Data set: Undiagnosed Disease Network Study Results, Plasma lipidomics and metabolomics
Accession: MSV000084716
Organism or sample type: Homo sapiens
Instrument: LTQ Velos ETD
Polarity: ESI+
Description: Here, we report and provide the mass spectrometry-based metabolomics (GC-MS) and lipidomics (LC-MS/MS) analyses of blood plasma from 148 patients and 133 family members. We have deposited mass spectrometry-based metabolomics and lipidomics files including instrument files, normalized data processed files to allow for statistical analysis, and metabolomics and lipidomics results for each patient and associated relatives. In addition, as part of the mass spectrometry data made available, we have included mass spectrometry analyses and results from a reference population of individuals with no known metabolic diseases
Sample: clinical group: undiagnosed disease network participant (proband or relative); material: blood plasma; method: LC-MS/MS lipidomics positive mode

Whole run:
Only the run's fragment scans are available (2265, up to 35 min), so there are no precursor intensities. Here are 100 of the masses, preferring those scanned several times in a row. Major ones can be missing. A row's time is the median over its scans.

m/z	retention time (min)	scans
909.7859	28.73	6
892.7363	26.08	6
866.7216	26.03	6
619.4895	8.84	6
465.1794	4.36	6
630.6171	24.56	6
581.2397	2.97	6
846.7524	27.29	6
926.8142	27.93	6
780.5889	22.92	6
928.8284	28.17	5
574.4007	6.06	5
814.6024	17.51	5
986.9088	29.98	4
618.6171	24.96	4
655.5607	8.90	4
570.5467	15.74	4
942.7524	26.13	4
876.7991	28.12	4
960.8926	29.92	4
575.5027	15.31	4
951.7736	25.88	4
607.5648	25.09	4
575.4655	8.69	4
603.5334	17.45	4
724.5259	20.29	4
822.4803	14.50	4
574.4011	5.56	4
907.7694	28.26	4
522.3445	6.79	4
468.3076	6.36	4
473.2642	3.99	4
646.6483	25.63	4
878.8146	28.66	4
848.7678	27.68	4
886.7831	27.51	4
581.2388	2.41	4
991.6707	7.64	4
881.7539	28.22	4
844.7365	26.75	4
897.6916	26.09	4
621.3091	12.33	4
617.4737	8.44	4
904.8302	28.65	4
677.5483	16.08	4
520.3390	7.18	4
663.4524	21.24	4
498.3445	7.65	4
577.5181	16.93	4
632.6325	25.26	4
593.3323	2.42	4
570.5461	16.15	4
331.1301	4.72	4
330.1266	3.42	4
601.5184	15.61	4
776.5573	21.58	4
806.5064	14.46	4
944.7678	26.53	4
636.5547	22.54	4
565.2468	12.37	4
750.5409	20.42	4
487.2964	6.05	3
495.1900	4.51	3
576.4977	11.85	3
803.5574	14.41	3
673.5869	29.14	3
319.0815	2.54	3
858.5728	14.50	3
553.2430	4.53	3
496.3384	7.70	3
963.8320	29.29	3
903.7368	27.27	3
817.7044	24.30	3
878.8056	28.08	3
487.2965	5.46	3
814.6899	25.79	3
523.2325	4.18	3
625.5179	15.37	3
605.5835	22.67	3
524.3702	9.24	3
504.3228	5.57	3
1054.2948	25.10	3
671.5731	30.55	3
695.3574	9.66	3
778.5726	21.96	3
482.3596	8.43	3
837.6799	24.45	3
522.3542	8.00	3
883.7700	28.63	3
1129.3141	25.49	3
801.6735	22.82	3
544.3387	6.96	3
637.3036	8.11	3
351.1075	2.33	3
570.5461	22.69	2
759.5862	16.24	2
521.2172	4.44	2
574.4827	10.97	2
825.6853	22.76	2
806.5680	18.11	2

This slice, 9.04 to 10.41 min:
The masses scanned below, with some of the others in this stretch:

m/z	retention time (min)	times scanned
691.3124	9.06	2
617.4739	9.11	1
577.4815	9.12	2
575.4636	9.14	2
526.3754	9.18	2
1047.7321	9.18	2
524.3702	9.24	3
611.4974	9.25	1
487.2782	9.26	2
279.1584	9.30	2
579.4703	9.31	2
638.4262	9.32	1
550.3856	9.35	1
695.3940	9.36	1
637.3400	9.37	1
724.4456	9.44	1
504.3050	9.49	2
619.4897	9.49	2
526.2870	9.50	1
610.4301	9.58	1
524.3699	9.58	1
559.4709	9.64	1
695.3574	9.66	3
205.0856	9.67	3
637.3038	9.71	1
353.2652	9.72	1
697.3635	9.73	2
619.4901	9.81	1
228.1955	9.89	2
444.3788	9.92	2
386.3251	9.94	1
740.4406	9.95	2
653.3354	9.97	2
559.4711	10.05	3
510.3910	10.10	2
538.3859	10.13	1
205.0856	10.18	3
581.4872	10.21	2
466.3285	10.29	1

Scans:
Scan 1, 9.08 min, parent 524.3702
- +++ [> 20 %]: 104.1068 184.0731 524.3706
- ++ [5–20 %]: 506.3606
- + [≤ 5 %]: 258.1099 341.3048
Lipid: LPC 18:0 (C26H54NO7P, [M+H]+).
Assigned peaks: m/z 104.1068 C5H14NO+; m/z 184.0731 C5H15NO4P+; m/z 506.3606 C26H53NO6P+ (H2O lost); m/z 524.3706 C26H55NO7P+ (precursor)

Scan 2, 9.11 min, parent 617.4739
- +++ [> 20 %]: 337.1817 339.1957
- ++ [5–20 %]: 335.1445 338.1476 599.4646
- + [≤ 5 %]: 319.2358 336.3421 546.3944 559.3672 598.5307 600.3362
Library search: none. Candidate ion formulas, none certain: C33H65N2O8+ 0.15. Neutral losses: H2O to 599.4646.

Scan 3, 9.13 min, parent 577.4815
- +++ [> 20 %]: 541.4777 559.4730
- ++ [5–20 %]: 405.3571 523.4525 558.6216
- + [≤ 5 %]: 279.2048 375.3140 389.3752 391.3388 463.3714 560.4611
The ion is C36H65O5+. This scan alone may not settle the call. Estimated probability 0.97.
Assigned peaks: m/z 405.3571 C23H49O5+ (C13H16 lost); m/z 523.4525 C36H59O2+ (3 H2O lost); m/z 559.4730 C36H63O4+ (H2O lost)

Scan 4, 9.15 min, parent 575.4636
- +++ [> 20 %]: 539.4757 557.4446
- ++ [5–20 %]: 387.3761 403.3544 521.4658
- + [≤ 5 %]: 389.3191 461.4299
The ion is C36H63O5+. This scan alone may not settle the call.

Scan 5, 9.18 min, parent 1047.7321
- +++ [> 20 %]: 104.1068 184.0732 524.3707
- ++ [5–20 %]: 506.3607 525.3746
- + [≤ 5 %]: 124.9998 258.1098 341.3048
Elutes with scan 1, and the two masses fit one molecule, C26H54NO7P, as [M+H]+ there and [2M+H]+ here. That would make the ion C52H109N2O14P2+.
Assigned peaks: m/z 104.1068 C5H14NO+; m/z 184.0732 C5H15NO4P+

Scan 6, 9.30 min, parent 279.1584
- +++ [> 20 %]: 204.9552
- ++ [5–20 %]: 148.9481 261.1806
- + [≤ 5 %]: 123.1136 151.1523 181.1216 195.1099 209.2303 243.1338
The ion is C16H23O4+. This scan alone may not settle the call. Much of the strong signal is not assigned to this ion.

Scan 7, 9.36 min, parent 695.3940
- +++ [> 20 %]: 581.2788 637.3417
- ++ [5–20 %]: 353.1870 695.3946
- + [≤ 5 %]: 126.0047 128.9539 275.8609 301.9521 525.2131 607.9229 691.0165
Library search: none. Candidate ion formulas, none certain: C32H59N2O14+ 0.11.

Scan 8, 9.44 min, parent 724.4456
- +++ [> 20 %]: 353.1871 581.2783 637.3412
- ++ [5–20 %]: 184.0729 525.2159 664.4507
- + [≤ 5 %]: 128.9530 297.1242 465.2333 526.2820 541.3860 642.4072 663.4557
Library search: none. No confident formula.

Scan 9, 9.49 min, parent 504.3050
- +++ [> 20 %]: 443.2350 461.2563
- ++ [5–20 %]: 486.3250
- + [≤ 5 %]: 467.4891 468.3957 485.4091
The ion is C23H48NNaO7P+. This scan alone may not settle the call. Much of the strong signal is not assigned to this ion.

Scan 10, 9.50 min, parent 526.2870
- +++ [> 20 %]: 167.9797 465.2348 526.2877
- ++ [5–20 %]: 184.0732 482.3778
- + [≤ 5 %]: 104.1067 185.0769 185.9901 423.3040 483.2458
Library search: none. Candidate ion formulas, none certain: C27H41N3NaO6+ 0.11.

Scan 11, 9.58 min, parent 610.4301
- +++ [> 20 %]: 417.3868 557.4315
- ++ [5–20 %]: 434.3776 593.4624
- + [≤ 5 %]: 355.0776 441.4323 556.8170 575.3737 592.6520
Tentative composition C34H60NO8+. This scan alone may not settle the call. Much of the strong signal is not assigned to this ion.

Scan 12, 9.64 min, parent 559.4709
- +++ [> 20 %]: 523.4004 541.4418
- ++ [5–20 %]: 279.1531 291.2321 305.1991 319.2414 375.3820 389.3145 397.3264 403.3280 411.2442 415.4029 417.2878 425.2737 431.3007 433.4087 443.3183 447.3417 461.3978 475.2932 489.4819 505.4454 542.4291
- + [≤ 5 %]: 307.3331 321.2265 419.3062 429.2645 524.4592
The ion is C36H63O4+. This scan alone may not settle the call. Much of the strong signal is not assigned to this ion.

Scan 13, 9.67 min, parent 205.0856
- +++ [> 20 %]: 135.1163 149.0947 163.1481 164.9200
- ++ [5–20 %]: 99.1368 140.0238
Tentative composition C12H13O3+. This scan alone may not settle the call.

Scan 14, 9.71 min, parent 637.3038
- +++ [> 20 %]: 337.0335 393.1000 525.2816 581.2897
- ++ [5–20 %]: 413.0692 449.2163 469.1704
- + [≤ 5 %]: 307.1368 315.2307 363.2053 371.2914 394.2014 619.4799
Tentative composition C33H51O8P2+. This scan alone may not settle the call.

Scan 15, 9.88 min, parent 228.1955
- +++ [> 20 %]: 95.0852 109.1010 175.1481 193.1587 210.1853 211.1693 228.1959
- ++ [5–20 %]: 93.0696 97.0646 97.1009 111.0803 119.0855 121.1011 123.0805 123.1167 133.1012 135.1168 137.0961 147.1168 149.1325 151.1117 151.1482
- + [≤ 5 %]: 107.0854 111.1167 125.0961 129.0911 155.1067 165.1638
The ion is C13H26NO2+. Estimated probability 1.00.
Assigned peaks: m/z 93.0696 C7H9+; m/z 95.0852 C7H11+ (C6H15NO2 lost); m/z 97.0646 C6H9O+ (C7H17NO lost); m/z 97.1009 C7H13+ (C6H13NO2 lost); m/z 107.0854 C8H11+; m/z 109.1010 C8H13+ (C5H13NO2 lost); m/z 111.0803 C7H11O+ (C6H15NO lost); m/z 111.1167 C8H15+ (C5H11NO2 lost); m/z 119.0855 C9H11+; m/z 121.1011 C9H13+; m/z 123.0805 C8H11O+; m/z 123.1167 C9H15+ (C4H11NO2 lost); m/z 129.0911 C7H13O2+ (C6H13N lost); m/z 133.1012 C10H13+; m/z 135.1168 C10H15+; m/z 147.1168 C11H15+; m/z 149.1325 C11H17+; m/z 151.1117 C10H15O+; m/z 151.1482 C11H19+ (C2H7NO2 lost); m/z 165.1638 C12H21+ (CH5NO2 lost); m/z 175.1481 C13H19+ (2 H2O + NH3 lost); m/z 193.1587 C13H21O+ (H2O + NH3 lost); m/z 210.1853 C13H24NO+ (H2O lost); m/z 211.1693 C13H23O2+ (NH3 lost); m/z 228.1959 C13H26NO2+ (precursor)

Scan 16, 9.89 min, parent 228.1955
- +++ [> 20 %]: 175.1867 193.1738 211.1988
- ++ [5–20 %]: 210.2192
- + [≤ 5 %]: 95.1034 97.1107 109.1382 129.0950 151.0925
The ion is C13H26NO2+. This scan alone may not settle the call. Much of the strong signal is not assigned to this ion.

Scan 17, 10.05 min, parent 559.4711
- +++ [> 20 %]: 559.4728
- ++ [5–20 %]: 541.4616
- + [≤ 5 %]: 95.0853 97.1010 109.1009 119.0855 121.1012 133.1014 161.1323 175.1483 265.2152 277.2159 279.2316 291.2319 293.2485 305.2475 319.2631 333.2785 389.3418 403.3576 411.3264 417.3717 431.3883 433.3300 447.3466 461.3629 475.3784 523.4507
The ion is C36H63O4+. Estimated probability 0.96.
Assigned peaks: m/z 95.0853 C7H11+; m/z 97.1010 C7H13+; m/z 109.1009 C8H13+; m/z 119.0855 C9H11+; m/z 121.1012 C9H13+; m/z 133.1014 C10H13+; m/z 161.1323 C12H17+; m/z 175.1483 C13H19+; m/z 265.2152 C17H29O2+; m/z 277.2159 C18H29O2+; m/z 279.2316 C18H31O2+; m/z 291.2319 C19H31O2+; m/z 293.2485 C19H33O2+; m/z 305.2475 C20H33O2+; m/z 319.2631 C21H35O2+; m/z 333.2785 C22H37O2+; m/z 389.3418 C26H45O2+ (C10H18O2 lost); m/z 403.3576 C27H47O2+ (C9H16O2 lost); m/z 417.3717 C28H49O2+ (C8H14O2 lost); m/z 431.3883 C29H51O2+ (C7H12O2 lost); m/z 433.3300 C27H45O4+ (C9H18 lost); m/z 447.3466 C28H47O4+ (C8H16 lost); m/z 461.3629 C29H49O4+ (C7H14 lost); m/z 475.3784 C30H51O4+ (C6H12 lost); m/z 523.4507 C36H59O2+ (2 H2O lost); m/z 541.4616 C36H61O3+ (H2O lost); m/z 559.4728 C36H63O4+ (precursor)

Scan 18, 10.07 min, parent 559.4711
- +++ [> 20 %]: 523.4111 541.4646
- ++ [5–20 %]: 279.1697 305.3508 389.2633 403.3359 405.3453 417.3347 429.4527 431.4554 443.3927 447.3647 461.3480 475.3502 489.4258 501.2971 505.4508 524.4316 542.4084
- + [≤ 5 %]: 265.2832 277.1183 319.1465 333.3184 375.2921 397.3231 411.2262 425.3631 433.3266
Tentative composition C36H63O4+.

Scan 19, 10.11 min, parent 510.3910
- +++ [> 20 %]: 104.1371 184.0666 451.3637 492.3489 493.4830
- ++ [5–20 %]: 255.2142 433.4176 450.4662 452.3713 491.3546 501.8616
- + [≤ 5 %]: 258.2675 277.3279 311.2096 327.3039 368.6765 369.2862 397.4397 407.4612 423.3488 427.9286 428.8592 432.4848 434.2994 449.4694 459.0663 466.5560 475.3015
Tentative composition C26H57NO6P+. This scan alone may not settle the call. Much of the strong signal is not assigned to this ion.

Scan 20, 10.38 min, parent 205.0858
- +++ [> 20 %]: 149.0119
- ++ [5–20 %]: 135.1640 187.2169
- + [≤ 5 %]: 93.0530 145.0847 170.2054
Tentative composition C12H13O3+. This scan alone may not settle the call. Much of the strong signal is not assigned to this ion.

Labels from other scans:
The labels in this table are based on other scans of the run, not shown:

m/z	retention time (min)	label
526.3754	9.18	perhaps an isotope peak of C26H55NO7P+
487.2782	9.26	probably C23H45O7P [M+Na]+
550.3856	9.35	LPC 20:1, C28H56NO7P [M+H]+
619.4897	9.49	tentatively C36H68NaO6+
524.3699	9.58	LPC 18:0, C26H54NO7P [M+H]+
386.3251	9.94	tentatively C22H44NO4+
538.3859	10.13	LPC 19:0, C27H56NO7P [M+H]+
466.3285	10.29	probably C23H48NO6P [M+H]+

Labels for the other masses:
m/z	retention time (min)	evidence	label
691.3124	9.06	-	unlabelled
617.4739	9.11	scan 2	unlabelled
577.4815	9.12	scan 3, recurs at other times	probably C36H65O5+ (perhaps background, or a peak's tail)
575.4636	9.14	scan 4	probably C36H63O5+
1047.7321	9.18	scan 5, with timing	probably [2M+H]+ of the molecule that gives 524.3702 (LPC 18:0)
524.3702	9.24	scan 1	LPC 18:0, C26H54NO7P [M+H]+
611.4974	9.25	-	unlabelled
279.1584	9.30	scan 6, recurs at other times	probably C16H23O4+ (the spectrum may be mixed) (perhaps background, or a peak's tail)
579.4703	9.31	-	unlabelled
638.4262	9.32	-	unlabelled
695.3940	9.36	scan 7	unlabelled
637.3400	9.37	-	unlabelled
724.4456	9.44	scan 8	unlabelled
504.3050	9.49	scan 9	probably C23H48NNaO7P+ (the spectrum may be mixed)
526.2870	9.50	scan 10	unlabelled
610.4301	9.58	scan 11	tentatively C34H60NO8+ (the spectrum may be mixed)
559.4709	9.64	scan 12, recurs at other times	probably C36H63O4+ (the spectrum may be mixed) (perhaps background, or a peak's tail)
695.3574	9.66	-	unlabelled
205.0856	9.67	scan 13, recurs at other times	tentatively C12H13O3+ (perhaps background, or a peak's tail)
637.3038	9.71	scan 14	tentatively C33H51O8P2+
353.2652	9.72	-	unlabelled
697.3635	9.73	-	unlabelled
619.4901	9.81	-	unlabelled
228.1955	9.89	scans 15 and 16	C13H26NO2+
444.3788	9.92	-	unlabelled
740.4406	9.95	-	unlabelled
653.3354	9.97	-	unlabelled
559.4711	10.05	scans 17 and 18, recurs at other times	C36H63O4+ (perhaps background, or a peak's tail)
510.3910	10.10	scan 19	tentatively C26H57NO6P+ (the spectrum may be mixed)
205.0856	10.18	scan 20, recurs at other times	tentatively C12H13O3+ (the spectrum may be mixed) (perhaps background, or a peak's tail)
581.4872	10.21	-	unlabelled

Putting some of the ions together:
- At 9.24 min, 2 masses probably come from one molecule, LPC 18:0 (C26H54NO7P): 524.3702 [M+H]+ and 1047.7321 [2M+H]+.